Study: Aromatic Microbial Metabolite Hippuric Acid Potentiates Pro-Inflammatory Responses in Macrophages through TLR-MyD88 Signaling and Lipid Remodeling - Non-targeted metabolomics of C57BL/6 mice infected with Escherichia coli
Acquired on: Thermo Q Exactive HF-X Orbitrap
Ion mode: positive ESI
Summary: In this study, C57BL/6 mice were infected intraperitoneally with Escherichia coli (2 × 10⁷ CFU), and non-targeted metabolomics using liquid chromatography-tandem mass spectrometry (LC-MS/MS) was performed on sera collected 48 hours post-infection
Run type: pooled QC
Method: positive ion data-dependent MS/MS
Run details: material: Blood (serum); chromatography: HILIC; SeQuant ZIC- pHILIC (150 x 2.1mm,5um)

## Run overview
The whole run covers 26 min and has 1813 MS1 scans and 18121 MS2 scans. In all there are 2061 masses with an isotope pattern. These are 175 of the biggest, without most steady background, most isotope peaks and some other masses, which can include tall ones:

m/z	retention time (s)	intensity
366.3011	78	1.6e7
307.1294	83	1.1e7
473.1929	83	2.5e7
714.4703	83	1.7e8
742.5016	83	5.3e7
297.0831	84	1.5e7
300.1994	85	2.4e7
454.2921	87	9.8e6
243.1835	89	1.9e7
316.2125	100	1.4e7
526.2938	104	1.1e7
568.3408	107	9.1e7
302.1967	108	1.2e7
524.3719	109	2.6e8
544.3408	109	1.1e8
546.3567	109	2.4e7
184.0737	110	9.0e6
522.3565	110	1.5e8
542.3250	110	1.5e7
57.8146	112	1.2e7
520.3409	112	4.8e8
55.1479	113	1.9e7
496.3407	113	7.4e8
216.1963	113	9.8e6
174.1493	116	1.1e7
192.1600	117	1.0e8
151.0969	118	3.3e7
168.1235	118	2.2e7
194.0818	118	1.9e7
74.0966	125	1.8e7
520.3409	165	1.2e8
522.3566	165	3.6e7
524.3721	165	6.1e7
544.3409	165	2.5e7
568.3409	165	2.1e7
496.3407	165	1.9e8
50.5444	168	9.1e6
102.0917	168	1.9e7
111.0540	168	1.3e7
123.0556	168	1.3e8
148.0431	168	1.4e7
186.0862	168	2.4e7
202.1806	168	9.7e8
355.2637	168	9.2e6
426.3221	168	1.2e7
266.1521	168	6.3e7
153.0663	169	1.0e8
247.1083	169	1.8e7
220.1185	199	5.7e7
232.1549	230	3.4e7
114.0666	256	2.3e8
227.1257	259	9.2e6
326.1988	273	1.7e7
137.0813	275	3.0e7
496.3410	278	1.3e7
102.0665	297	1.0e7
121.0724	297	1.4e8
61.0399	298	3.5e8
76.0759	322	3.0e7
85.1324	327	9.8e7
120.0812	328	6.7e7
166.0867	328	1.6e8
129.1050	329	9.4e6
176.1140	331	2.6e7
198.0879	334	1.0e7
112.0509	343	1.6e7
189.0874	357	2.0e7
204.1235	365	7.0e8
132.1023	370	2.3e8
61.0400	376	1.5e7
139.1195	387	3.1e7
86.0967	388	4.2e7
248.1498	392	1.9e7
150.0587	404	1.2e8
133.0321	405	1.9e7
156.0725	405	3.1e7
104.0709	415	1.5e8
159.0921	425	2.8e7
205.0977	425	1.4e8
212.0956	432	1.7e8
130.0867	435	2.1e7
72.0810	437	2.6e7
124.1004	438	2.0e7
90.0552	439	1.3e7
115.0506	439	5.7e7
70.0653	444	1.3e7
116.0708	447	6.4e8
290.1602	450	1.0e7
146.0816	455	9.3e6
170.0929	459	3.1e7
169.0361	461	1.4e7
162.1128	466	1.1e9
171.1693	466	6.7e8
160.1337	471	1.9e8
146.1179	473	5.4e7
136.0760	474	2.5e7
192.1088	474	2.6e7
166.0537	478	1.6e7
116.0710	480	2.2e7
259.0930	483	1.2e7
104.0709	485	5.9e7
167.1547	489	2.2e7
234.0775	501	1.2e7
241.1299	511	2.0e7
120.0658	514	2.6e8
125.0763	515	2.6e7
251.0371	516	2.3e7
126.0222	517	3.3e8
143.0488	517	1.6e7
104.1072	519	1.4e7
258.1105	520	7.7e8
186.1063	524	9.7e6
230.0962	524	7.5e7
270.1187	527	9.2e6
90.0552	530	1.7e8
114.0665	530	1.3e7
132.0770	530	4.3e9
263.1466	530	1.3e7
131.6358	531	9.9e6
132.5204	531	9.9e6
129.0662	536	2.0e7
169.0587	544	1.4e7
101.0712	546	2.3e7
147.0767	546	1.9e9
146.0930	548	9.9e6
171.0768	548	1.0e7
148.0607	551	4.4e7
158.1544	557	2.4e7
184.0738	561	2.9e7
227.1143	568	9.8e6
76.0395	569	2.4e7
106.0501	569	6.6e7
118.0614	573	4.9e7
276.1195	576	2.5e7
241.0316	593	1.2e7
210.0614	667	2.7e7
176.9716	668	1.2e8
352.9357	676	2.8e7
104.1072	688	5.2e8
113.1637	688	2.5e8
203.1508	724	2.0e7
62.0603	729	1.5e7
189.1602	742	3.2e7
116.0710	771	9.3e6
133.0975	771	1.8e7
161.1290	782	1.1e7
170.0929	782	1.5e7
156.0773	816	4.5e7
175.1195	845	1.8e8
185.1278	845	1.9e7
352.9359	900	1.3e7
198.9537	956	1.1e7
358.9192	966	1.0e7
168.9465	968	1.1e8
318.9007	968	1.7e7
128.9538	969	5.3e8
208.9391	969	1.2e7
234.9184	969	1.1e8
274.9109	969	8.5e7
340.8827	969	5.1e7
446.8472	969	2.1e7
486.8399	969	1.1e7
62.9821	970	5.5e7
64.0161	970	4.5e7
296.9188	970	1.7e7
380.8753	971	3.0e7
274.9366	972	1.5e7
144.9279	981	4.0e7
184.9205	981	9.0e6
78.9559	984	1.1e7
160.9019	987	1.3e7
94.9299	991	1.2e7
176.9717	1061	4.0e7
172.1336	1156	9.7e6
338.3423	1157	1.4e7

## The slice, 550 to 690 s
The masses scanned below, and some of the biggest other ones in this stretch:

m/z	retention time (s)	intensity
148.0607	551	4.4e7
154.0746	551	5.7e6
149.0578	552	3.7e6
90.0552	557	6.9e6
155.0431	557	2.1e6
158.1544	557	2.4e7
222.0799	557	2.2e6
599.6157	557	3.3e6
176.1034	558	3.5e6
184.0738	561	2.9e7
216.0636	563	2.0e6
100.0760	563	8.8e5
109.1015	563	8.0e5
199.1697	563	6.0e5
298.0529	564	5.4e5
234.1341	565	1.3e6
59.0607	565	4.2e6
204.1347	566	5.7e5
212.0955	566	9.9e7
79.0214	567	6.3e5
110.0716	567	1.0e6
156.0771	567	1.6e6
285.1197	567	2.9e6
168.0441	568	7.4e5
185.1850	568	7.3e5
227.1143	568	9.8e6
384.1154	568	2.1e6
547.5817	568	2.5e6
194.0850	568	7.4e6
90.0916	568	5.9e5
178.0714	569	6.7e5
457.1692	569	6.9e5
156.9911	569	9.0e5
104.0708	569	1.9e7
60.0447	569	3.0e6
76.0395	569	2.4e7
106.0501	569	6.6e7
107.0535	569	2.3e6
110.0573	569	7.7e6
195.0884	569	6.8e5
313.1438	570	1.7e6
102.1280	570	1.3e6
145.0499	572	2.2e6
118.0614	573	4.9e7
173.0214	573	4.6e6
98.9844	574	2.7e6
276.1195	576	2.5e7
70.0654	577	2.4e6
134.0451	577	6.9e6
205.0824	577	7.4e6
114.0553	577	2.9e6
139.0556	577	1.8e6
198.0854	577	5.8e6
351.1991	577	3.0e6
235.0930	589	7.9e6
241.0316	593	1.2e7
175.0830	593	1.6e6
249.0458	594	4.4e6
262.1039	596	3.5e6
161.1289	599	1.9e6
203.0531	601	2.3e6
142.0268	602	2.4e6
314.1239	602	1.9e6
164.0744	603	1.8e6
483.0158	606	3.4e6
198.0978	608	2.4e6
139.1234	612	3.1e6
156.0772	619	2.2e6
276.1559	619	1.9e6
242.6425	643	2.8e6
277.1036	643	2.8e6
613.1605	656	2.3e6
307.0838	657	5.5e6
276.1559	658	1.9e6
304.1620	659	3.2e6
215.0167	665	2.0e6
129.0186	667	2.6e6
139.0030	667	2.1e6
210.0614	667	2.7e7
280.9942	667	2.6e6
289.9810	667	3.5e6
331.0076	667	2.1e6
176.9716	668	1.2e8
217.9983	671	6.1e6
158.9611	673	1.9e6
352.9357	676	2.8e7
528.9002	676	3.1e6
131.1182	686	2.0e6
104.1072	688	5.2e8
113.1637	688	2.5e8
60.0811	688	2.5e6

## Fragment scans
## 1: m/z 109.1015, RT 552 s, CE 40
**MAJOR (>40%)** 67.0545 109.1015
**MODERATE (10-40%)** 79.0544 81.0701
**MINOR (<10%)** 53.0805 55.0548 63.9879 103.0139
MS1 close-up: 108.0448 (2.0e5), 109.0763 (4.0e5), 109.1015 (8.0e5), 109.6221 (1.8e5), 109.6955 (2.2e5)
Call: Composition C8H13+; not identified further.
Peak formulas, by exact mass:
- 55.0548: C4H7+ (loss of C4H6)
- 67.0545: C5H7+ (loss of C3H6)
- 79.0544: C6H7+ (loss of C2H6)
- 81.0701: C6H9+ (loss of C2H4)
- 109.1015: precursor

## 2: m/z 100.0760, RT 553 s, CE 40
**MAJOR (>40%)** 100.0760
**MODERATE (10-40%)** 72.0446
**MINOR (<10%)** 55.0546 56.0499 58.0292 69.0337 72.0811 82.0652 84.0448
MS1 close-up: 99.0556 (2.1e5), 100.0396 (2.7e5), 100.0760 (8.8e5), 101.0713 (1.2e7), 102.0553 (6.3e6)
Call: Composition C5H10NO+; not identified further.
Peak formulas, by exact mass:
- 55.0546: C4H7+ (loss of CH3NO)
- 56.0499: C3H6N+ (loss of C2H4O)
- 58.0292: C2H4NO+ (loss of C3H6)
- 69.0337: C4H5O+ (loss of CH5N)
- 72.0446: C3H6NO+ (loss of C2H4)
- 72.0811: C4H10N+ (loss of CO)
- 82.0652: C5H8N+ (loss of H2O)
- 84.0448: C4H6NO+ (loss of CH4)
- 100.0760: precursor

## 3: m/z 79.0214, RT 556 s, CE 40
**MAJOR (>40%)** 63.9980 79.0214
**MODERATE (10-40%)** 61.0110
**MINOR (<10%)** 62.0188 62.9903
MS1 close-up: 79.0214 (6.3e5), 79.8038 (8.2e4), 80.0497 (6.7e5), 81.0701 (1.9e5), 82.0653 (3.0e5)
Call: Likely Dimethyl sulfoxide, C[S+](C)[O-] or a close isomer (C2H6OS, [M+H]+).
Peak formulas, by exact mass:
- 61.0110: C2H5S+ (loss of H2O)
- 62.9903: CH3OS+ (loss of CH4)
- 79.0214: precursor
Candidates for C2H6OS [M+H]+, with the chance of each:
- Dimethyl sulfoxide, C[S+](C)[O-], p=0.45
- other, p=0.55

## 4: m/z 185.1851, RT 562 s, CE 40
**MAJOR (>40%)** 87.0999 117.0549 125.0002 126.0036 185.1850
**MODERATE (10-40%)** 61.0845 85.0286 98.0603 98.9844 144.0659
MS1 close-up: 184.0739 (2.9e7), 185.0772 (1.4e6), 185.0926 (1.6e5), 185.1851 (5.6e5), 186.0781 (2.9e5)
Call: No confident formula. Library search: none. The spectrum may be mixed.

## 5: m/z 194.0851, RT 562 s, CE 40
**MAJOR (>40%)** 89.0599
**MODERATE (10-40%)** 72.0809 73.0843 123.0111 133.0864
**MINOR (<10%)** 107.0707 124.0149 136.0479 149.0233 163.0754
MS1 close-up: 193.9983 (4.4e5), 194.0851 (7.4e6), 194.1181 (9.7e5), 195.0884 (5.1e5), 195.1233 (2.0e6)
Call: Ion formula probably C7H16NO3S+.
Peak formulas, by exact mass:
- 72.0809: C4H10N+
- 89.0599: C4H9O2+
- 107.0707: C4H11O3+ (loss of C3H5NS)
- 123.0111: C3H7O3S+ (loss of C4H9N)
- 133.0864: C6H13O3+ (loss of CH3NS)

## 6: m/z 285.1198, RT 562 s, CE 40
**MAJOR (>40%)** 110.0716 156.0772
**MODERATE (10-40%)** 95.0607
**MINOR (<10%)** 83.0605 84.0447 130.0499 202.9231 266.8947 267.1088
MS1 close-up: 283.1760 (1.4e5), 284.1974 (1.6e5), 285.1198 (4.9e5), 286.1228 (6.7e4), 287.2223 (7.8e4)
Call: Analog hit: Ser-His | NC(CO)C(=O)NC(Cc1cnc[nH]1)C(=O)O | [M+H]+ | delta +42.0106 | +C2H2O. Formula C11H16N4O5, [M+H]+. The link is tentative.
Peak formulas, by exact mass:
- 83.0605: C4H7N2+
- 84.0447: C4H6NO+
- 95.0607: C5H7N2+
- 110.0716: C5H8N3+
- 156.0772: C6H10N3O2+
- 267.1088: C11H15N4O4+ (loss of H2O)

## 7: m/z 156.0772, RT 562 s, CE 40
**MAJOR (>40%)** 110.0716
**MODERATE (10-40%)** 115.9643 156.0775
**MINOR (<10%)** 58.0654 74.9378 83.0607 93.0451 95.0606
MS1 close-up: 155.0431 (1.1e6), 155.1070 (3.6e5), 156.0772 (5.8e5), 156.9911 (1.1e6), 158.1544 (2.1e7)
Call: Appears at about the same time as scan 6, which has this ion among its fragments, so it may be a piece broken off in the ion source. Without that clue: C6H9N3O2, seen as [M+H]+. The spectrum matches histidine, NC(Cc1cnc[nH]1)C(=O)O (MSI level 2). Isomers are not excluded.
Peak formulas, by exact mass:
- 83.0607: C4H7N2+ (loss of C2H3NO2)
- 93.0451: C5H5N2+ (loss of CH5NO2)
- 95.0606: C5H7N2+ (loss of CH3NO2)
- 110.0716: C5H8N3+ histidine immonium
- 156.0775: precursor

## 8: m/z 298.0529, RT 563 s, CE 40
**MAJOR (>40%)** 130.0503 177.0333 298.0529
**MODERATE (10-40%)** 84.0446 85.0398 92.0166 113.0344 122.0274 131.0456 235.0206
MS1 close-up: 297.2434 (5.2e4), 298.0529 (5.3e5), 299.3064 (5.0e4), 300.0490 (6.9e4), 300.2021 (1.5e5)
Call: Tentatively Cystinylglycine, NC(CSSCC(N)C(=O)NCC(=O)O)C(=O)O or a related isomer (C8H15N3O5S2, [M+H]+). Likely class: Carboxylic acids and derivatives.
Peak formulas, by exact mass:
- 84.0446: C4H6NO+
- 85.0398: C3H5N2O+
- 92.0166: C2H6NOS+
- 113.0344: C4H5N2O2+
- 122.0274: C3H8NO2S+
- 130.0503: C5H8NO3+
- 131.0456: C4H7N2O3+
- 177.0333: C5H9N2O3S+
- 235.0206: C7H11N2O3S2+ (loss of CH5NO2)
- 298.0529: precursor

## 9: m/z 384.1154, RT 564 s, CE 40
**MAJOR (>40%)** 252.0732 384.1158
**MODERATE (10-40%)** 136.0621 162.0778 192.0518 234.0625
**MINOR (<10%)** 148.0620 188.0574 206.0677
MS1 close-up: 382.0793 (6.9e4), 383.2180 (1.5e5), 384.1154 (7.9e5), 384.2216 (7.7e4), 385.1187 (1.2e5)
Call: C14H17N5O8, seen as [M+H]+. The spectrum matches S-N6-succinyladenosine, O=C(O)CC(Nc1ncnc2c1ncn2C1OC(CO)C(O)C1O)C(=O)O (MSI level 2).
Peak formulas, by exact mass:
- 136.0621: C5H6N5+ protonated adenine
- 148.0620: C6H6N5+
- 162.0778: C7H8N5+
- 188.0574: C8H6N5O+
- 206.0677: C8H8N5O2+
- 234.0625: C9H8N5O3+
- 252.0732: C9H10N5O4+
- 384.1158: precursor

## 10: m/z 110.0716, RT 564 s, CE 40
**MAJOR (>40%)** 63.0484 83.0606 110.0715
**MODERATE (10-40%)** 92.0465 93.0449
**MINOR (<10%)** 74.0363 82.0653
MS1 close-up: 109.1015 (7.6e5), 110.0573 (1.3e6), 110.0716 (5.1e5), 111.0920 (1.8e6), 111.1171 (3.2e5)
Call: Composition C5H8N3+; not identified further. May be an in-source fragment. The spectrum may be mixed.

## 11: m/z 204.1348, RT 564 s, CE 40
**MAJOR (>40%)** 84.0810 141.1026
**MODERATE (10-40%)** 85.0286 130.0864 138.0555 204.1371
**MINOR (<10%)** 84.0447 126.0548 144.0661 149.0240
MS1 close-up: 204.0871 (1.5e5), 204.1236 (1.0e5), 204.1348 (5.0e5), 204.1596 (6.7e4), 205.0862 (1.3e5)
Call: C8H18N3O3+; most likely C8H17N3O3 as [M+H]+. No structure assigned.
Peak formulas, by exact mass:
- 84.0447: C4H6NO+
- 84.0810: C5H10N+
- 85.0286: C4H5O2+
- 126.0548: C6H8NO2+
- 130.0864: C6H12NO2+ (loss of C2H6N2O)
- 141.1026: C7H13N2O+ (loss of CH5NO2)
- 144.0661: C6H10NO3+ (loss of C2H8N2)
- 204.1371: precursor
Candidates for C8H17N3O3 [M+H]+, with the chance of each:
- N(6)-glycyl-lysine, NCC(=O)NCCCCC(N)C(=O)O, p=0.51
- other, p=0.49

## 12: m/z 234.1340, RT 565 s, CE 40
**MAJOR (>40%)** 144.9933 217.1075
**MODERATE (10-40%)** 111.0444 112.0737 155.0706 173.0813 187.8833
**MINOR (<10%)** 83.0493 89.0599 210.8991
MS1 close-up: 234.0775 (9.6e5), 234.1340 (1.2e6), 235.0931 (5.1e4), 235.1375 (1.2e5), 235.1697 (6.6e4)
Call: Likely Lactone G (AA-DEG), O=C1CCCCC(=O)OCCOCCO1 or a close isomer (C10H16O5, [M+NH4]+).
Peak formulas, by exact mass:
- 83.0493: C5H7O+
- 89.0599: C4H9O2+
- 111.0444: C6H7O2+
- 155.0706: C8H11O3+
- 173.0813: C8H13O4+ (loss of C2H7NO)
- 217.1075: C10H17O5+ (loss of NH3)
Candidates for C10H16O5 [M+NH4]+, with the chance of each:
- Lactone G (AA-DEG), O=C1CCCCC(=O)OCCOCCO1, p=0.39
- 9,10-dimethyl-1,4,7-trioxacycloundecane-8,11-dione, CC1C(=O)OCCOCCOC(=O)C1C, p=0.03
- other, p=0.58

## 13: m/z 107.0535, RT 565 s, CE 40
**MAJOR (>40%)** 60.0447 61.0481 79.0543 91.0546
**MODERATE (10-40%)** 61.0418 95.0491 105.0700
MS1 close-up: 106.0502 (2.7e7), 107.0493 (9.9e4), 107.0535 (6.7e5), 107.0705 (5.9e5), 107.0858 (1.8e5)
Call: Composition C3H8NO3+; not identified further. The selected precursor is its M+1 isotope peak. The spectrum may be mixed.

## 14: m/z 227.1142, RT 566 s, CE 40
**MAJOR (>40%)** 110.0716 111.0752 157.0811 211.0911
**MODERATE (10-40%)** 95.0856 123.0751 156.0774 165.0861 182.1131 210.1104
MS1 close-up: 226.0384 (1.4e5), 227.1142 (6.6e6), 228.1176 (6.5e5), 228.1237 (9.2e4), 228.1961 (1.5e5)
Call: C9H15N4O3+; most likely C9H14N4O3 as [M+H]+. No structure assigned.

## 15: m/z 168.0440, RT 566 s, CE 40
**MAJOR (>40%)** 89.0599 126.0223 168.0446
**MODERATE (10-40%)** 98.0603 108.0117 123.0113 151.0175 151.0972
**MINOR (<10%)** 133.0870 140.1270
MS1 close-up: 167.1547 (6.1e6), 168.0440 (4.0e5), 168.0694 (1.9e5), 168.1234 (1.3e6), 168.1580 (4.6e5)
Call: Tentatively 2-carbamimidamidoethanesulfonic acid, N=C(N)NCCS(=O)(=O)O or a related isomer (C3H9N3O3S, [M+H]+). The spectrum may be mixed.
Peak formulas, by exact mass:
- 108.0117: C2H6NO2S+ (loss of CH4N2O)
- 126.0223: C2H8NO3S+ (loss of CH2N2)
- 151.0175: C3H7N2O3S+ (loss of NH3)
- 168.0446: precursor
Candidates for C3H9N3O3S [M+H]+, with the chance of each:
- 2-carbamimidamidoethanesulfonic acid, N=C(N)NCCS(=O)(=O)O, p=0.12
- other, p=0.88

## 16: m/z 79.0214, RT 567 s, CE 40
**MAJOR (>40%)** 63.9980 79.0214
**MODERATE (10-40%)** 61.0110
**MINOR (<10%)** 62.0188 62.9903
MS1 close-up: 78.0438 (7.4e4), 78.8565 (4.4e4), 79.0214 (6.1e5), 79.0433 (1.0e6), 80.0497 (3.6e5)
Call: Likely Dimethyl sulfoxide, C[S+](C)[O-] or a close isomer (C2H6OS, [M+H]+). The spectrum may be mixed.
Peak formulas, by exact mass:
- 61.0110: C2H5S+ (loss of H2O)
- 62.9903: CH3OS+ (loss of CH4)
- 79.0214: precursor
Candidates for C2H6OS [M+H]+, with the chance of each:
- Dimethyl sulfoxide, C[S+](C)[O-], p=0.45
- other, p=0.55

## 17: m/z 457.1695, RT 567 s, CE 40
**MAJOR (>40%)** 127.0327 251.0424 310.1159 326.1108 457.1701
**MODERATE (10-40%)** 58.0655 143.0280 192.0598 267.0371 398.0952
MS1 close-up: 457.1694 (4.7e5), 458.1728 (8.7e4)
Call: Mass differences fit C3H9N to 398.0952. Low-mass fragments fit 58.0655 C3H8N+. No confident formula. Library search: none.

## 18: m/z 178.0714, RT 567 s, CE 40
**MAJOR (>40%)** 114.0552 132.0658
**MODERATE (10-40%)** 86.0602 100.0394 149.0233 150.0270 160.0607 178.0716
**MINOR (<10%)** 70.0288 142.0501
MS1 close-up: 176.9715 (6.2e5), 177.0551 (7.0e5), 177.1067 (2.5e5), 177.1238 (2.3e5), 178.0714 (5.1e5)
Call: Composition C6H12NO5+; not identified further.
Peak formulas, by exact mass:
- 70.0288: C3H4NO+
- 86.0602: C4H8NO+ (loss of C2H4O4)
- 100.0394: C4H6NO2+ (loss of C2H6O3)
- 114.0552: C5H8NO2+ (loss of CH2O2 + H2O)
- 132.0658: C5H10NO3+ (loss of CH2O2)
- 142.0501: C6H8NO3+ (loss of 2 H2O)
- 160.0607: C6H10NO4+ (loss of H2O)
- 178.0716: precursor

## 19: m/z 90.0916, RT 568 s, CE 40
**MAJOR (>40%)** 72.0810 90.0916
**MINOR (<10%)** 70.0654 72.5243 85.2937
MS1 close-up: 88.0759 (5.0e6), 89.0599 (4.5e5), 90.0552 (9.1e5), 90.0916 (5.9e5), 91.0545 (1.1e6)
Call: Composition C4H12NO+; not identified further. May be an in-source fragment. The spectrum may be mixed.
Peak formulas, by exact mass:
- 72.0810: C4H10N+ (loss of H2O)
- 90.0916: precursor

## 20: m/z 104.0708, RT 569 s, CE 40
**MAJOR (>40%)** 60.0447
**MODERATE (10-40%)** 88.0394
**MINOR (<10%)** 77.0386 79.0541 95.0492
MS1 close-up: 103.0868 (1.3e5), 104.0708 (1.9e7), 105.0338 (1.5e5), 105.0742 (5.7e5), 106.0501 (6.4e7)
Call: C4H10NO2+; most likely C4H9NO2 as [M+H]+. No structure assigned.
Peak formulas, by exact mass:
- 60.0447: C2H6NO+ (loss of C2H4O)
- 88.0394: C3H6NO2+ (loss of CH4)
Candidates, with the chance of each:
- CC(=O)C(C)=O as [M+NH4]+, p=0.15
- 2-(1,3-oxazetidin-3-yl)ethanol, OCCN1COC1 as [M+H]+, p=0.03
- other, p=0.82

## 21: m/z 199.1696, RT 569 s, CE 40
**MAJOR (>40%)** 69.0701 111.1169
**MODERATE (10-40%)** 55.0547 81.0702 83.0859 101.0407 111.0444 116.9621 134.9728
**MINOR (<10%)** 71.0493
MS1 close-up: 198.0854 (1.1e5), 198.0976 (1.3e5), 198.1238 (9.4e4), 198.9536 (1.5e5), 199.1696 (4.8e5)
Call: Composition C12H23O2+; not identified further.
Peak formulas, by exact mass:
- 55.0547: C4H7+
- 69.0701: C5H9+
- 71.0493: C4H7O+
- 81.0702: C6H9+
- 83.0859: C6H11+
- 111.1169: C8H15+ (loss of C4H8O2)

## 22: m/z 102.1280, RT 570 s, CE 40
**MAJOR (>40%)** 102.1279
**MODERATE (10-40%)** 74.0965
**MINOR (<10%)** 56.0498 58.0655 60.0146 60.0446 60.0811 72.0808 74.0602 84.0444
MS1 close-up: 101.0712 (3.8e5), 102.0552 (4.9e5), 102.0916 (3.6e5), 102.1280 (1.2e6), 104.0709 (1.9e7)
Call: Composition C6H16N+; not identified further. This scan alone may not settle the call.
Peak formulas, by exact mass:
- 58.0655: C3H8N+ (loss of C3H8)
- 60.0811: C3H10N+ (loss of C3H6)
- 72.0808: C4H10N+ (loss of C2H6)
- 74.0965: C4H12N+ (loss of C2H4)
- 102.1279: precursor

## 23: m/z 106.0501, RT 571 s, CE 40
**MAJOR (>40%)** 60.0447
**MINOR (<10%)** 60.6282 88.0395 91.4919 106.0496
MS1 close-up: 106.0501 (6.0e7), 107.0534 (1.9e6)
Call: [M+H]+ of C3H7NO3: SERINE, NC(CO)C(=O)O.
Peak formulas, by exact mass:
- 60.0447: C2H6NO+ (loss of CH2O2)
- 88.0395: C3H6NO2+ (loss of H2O)
- 106.0496: precursor
Candidates for C3H7NO3 [M+H]+, with the chance of each:
- SERINE, NC(CO)C(=O)O, p=0.92
- other, p=0.08

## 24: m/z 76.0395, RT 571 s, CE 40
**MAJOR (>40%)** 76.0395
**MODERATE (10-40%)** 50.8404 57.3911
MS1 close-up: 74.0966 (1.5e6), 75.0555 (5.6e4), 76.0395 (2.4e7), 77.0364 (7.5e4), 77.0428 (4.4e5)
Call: Composition C2H6NO2+; not identified further. This scan alone may not settle the call.

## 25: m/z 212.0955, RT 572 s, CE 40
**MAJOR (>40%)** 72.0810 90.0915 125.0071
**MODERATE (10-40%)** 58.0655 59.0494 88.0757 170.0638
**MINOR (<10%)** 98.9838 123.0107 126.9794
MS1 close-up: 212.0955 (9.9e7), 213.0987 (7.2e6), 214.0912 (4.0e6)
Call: C7H18NO4S+; most likely C7H17NO4S as [M+H]+. No structure assigned.
Peak formulas, by exact mass:
- 58.0655: C3H8N+
- 59.0494: C3H7O+
- 72.0810: C4H10N+
- 88.0757: C4H10NO+
- 90.0915: C4H12NO+
- 123.0107: C3H7O3S+ (loss of C4H11NO)
Candidates for C7H17NO4S [M+H]+, with the chance of each:
- C[N+](C)(CCO)CCCS(=O)(=O)[O-], p=0.36
- CCN(CCO)CCCS(=O)(=O)O (in silico), p=0.04
- other, p=0.60

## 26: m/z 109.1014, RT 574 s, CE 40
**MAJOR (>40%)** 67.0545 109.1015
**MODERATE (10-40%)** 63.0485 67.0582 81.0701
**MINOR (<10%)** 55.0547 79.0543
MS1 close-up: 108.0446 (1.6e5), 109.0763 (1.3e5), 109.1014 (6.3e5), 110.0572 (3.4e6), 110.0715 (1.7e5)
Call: Composition C8H13+; not identified further.
Peak formulas, by exact mass:
- 55.0547: C4H7+ (loss of C4H6)
- 67.0545: C5H7+ (loss of C3H6)
- 79.0543: C6H7+ (loss of C2H6)
- 81.0701: C6H9+ (loss of C2H4)
- 109.1015: precursor

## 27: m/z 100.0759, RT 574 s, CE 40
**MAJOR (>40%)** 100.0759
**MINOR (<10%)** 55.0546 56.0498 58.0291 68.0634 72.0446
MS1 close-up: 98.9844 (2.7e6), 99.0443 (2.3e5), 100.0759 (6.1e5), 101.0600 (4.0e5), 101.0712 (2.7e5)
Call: Composition C5H10NO+; not identified further.
Peak formulas, by exact mass:
- 55.0546: C4H7+ (loss of CH3NO)
- 56.0498: C3H6N+ (loss of C2H4O)
- 58.0291: C2H4NO+ (loss of C3H6)
- 72.0446: C3H6NO+ (loss of C2H4)
- 100.0759: precursor

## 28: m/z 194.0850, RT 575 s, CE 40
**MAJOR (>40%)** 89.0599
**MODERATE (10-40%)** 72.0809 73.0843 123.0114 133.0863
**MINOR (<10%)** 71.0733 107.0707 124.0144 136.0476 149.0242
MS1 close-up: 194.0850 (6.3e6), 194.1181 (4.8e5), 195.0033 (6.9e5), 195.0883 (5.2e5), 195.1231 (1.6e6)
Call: Composition C7H16NO3S+; not identified further.
Peak formulas, by exact mass:
- 72.0809: C4H10N+
- 89.0599: C4H9O2+
- 107.0707: C4H11O3+ (loss of C3H5NS)
- 123.0114: C3H7O3S+ (loss of C4H9N)
- 133.0863: C6H13O3+ (loss of CH3NS)

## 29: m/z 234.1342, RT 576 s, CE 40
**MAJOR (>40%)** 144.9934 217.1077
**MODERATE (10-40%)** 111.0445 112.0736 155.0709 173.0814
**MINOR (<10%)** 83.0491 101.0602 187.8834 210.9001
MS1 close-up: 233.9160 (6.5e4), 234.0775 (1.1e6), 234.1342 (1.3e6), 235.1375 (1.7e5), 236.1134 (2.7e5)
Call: Likely Lactone G (AA-DEG), O=C1CCCCC(=O)OCCOCCO1 or a close isomer (C10H16O5, [M+NH4]+).
Peak formulas, by exact mass:
- 83.0491: C5H7O+
- 101.0602: C5H9O2+
- 111.0445: C6H7O2+
- 155.0709: C8H11O3+
- 173.0814: C8H13O4+ (loss of C2H7NO)
- 217.1077: C10H17O5+ (loss of NH3)
Candidates for C10H16O5 [M+NH4]+, with the chance of each:
- Lactone G (AA-DEG), O=C1CCCCC(=O)OCCOCCO1, p=0.39
- 9,10-dimethyl-1,4,7-trioxacycloundecane-8,11-dione, CC1C(=O)OCCOCCOC(=O)C1C, p=0.03
- other, p=0.58

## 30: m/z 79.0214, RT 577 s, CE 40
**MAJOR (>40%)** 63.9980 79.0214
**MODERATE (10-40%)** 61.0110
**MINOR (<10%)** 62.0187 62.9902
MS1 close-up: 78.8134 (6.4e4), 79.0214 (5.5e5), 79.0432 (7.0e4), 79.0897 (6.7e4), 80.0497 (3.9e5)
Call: Likely Dimethyl sulfoxide, C[S+](C)[O-] or a close isomer (C2H6OS, [M+H]+).
Peak formulas, by exact mass:
- 61.0110: C2H5S+ (loss of H2O)
- 62.9902: CH3OS+ (loss of CH4)
- 79.0214: precursor
Candidates for C2H6OS [M+H]+, with the chance of each:
- Dimethyl sulfoxide, C[S+](C)[O-], p=0.45
- other, p=0.55

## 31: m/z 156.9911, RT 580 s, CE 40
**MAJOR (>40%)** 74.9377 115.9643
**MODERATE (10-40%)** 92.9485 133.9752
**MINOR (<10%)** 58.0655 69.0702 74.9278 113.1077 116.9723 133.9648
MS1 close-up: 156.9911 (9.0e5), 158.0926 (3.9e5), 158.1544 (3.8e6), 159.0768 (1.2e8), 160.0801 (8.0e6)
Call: Reads as inorganic or metal-containing ion.

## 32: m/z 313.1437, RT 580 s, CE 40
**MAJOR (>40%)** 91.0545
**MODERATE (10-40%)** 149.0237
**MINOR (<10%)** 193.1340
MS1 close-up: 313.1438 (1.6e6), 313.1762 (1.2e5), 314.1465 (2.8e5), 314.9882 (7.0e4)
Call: Likely Benzyl butyl phthalate, CCCCOC(=O)c1ccccc1C(=O)OCc1ccccc1 or a close isomer (C19H20O4, [M+H]+). Likely class: Benzene and substituted derivatives.
Peak formulas, by exact mass:
- 91.0545: C7H7+
- 149.0237: C8H5O3+

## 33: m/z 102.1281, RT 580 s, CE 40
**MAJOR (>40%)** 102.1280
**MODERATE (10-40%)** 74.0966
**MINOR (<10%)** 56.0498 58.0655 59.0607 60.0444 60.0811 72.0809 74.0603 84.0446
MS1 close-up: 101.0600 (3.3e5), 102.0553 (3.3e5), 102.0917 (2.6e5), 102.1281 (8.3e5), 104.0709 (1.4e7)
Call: Composition C6H16N+; not identified further. Likely class: Organonitrogen compounds. This scan alone may not settle the call.
Peak formulas, by exact mass:
- 58.0655: C3H8N+ (loss of C3H8)
- 60.0811: C3H10N+ (loss of C3H6)
- 72.0809: C4H10N+ (loss of C2H6)
- 74.0966: C4H12N+ (loss of C2H4)
- 102.1280: precursor

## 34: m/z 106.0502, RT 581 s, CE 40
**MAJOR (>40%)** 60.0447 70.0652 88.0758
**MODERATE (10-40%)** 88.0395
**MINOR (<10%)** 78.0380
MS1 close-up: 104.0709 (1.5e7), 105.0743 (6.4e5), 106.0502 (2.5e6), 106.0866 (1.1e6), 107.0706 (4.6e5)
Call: Composition C3H8NO3+; not identified further. May be an in-source fragment.
Peak formulas, by exact mass:
- 60.0447: C2H6NO+ (loss of CH2O2)
- 88.0395: C3H6NO2+ (loss of H2O)

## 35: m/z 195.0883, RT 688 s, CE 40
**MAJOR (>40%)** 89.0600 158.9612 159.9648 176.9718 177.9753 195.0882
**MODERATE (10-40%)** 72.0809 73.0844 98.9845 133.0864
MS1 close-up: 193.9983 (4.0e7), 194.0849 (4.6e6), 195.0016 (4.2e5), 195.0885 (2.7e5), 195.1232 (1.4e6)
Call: Low-mass fragments fit 133.0864 C6H13O3+, 89.0600 C4H9O2+, 72.0809 C4H10N+. No confident formula. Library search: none. The spectrum may be mixed.

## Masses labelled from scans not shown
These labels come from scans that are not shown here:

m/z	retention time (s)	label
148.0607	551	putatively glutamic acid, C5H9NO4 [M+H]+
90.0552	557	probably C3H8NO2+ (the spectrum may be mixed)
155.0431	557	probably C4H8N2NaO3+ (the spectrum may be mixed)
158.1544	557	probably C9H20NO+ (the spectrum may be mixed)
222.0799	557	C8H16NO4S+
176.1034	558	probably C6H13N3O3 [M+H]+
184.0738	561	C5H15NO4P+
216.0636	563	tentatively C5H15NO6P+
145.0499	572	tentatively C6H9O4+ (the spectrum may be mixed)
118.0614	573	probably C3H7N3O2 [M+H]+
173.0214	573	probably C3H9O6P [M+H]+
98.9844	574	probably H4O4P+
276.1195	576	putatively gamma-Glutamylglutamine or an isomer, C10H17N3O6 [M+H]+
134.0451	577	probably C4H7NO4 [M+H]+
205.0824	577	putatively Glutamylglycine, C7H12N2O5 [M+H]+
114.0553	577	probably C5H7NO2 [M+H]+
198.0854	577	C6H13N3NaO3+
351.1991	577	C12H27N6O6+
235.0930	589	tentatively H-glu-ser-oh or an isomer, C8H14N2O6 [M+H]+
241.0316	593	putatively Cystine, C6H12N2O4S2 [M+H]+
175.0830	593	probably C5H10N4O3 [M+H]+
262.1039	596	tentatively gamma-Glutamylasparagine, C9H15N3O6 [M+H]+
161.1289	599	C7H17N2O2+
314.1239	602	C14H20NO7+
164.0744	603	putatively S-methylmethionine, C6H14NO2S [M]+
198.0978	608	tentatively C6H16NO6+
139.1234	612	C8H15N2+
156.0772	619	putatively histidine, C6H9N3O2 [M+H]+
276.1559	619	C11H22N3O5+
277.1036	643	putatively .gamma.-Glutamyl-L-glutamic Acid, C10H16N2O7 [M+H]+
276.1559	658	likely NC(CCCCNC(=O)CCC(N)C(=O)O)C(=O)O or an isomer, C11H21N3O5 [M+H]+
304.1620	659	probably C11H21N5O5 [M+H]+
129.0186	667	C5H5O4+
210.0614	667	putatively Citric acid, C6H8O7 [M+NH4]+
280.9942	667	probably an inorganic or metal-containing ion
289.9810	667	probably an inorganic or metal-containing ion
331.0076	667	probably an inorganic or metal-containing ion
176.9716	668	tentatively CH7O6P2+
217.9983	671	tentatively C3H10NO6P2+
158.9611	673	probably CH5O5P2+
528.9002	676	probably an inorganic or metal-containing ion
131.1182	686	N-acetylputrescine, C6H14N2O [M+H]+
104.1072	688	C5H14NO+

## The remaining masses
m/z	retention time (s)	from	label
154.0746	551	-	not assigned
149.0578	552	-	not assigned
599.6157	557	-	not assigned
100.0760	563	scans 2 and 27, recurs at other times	C5H10NO+ (perhaps background, or a peak's tail)
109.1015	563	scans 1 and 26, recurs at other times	C8H13+ (perhaps background, or a peak's tail)
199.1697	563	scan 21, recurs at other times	C12H23O2+ (perhaps background, or a peak's tail)
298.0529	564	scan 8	tentatively Cystinylglycine or an isomer, C8H15N3O5S2 [M+H]+
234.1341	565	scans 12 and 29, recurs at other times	likely Lactone G (AA-DEG) or an isomer, C10H16O5 [M+NH4]+, usually a lab contaminant (perhaps background, or a peak's tail)
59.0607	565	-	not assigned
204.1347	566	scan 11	probably C8H17N3O3 [M+H]+
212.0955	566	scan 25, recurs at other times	probably C7H17NO4S [M+H]+ (perhaps background, or a peak's tail)
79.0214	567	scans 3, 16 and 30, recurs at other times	likely Dimethyl sulfoxide or an isomer, C2H6OS [M+H]+, usually a lab contaminant (perhaps background, or a peak's tail)
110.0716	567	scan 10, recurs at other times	probably C5H8N3+ (the spectrum may be mixed) (perhaps background, or a peak's tail)
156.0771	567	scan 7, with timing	putatively histidine, C6H9N3O2 [M+H]+, though it may just be an in-source fragment of the molecule that gives 227.1143 (C9H14N4O3)
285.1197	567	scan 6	probably C11H16N4O5 [M+H]+
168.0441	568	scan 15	tentatively 2-carbamimidamidoethanesulfonic acid or an isomer, C3H9N3O3S [M+H]+ (the spectrum may be mixed)
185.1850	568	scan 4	not assigned
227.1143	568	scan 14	probably C9H14N4O3 [M+H]+
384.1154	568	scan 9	putatively S-N6-succinyladenosine, C14H17N5O8 [M+H]+
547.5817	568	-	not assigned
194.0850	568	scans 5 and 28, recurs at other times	tentatively C7H16NO3S+ (perhaps background, or a peak's tail)
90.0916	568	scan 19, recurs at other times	C4H12NO+ (the spectrum may be mixed) (perhaps background, or a peak's tail)
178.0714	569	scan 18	C6H12NO5+
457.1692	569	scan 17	not assigned
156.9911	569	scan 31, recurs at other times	probably an inorganic or metal-containing ion (perhaps background, or a peak's tail)
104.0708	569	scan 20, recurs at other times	probably C4H9NO2 [M+H]+ (perhaps background, or a peak's tail)
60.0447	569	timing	probably an in-source fragment of the molecule that gives 106.0501 (SERINE)
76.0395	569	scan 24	probably C2H6NO2+
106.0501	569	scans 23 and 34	SERINE, C3H7NO3 [M+H]+
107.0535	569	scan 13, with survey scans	probably an isotope peak of 106.0501
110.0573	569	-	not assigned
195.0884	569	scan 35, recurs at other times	not assigned (perhaps background, or a peak's tail)
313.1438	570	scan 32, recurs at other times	likely Benzyl butyl phthalate or an isomer, C19H20O4 [M+H]+, usually a lab contaminant (perhaps background, or a peak's tail)
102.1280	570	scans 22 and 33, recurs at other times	probably C6H16N+ (perhaps background, or a peak's tail)
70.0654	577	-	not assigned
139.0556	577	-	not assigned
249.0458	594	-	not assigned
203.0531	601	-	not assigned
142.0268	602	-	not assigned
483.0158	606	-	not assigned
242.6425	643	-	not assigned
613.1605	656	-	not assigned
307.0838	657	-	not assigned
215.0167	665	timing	probably [M+Na]+ of the molecule that gives 210.0614 (putatively Citric acid)
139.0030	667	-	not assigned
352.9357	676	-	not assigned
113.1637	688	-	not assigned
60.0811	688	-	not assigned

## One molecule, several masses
- At 569 s, 2 masses probably come from one molecule, SERINE (C3H7NO3): 106.0501 [M+H]+ and 60.0447 fragment.
- At 667 s, 2 masses probably come from one molecule, putatively Citric acid (C6H8O7): 210.0614 [M+NH4]+ and 215.0167 [M+Na]+.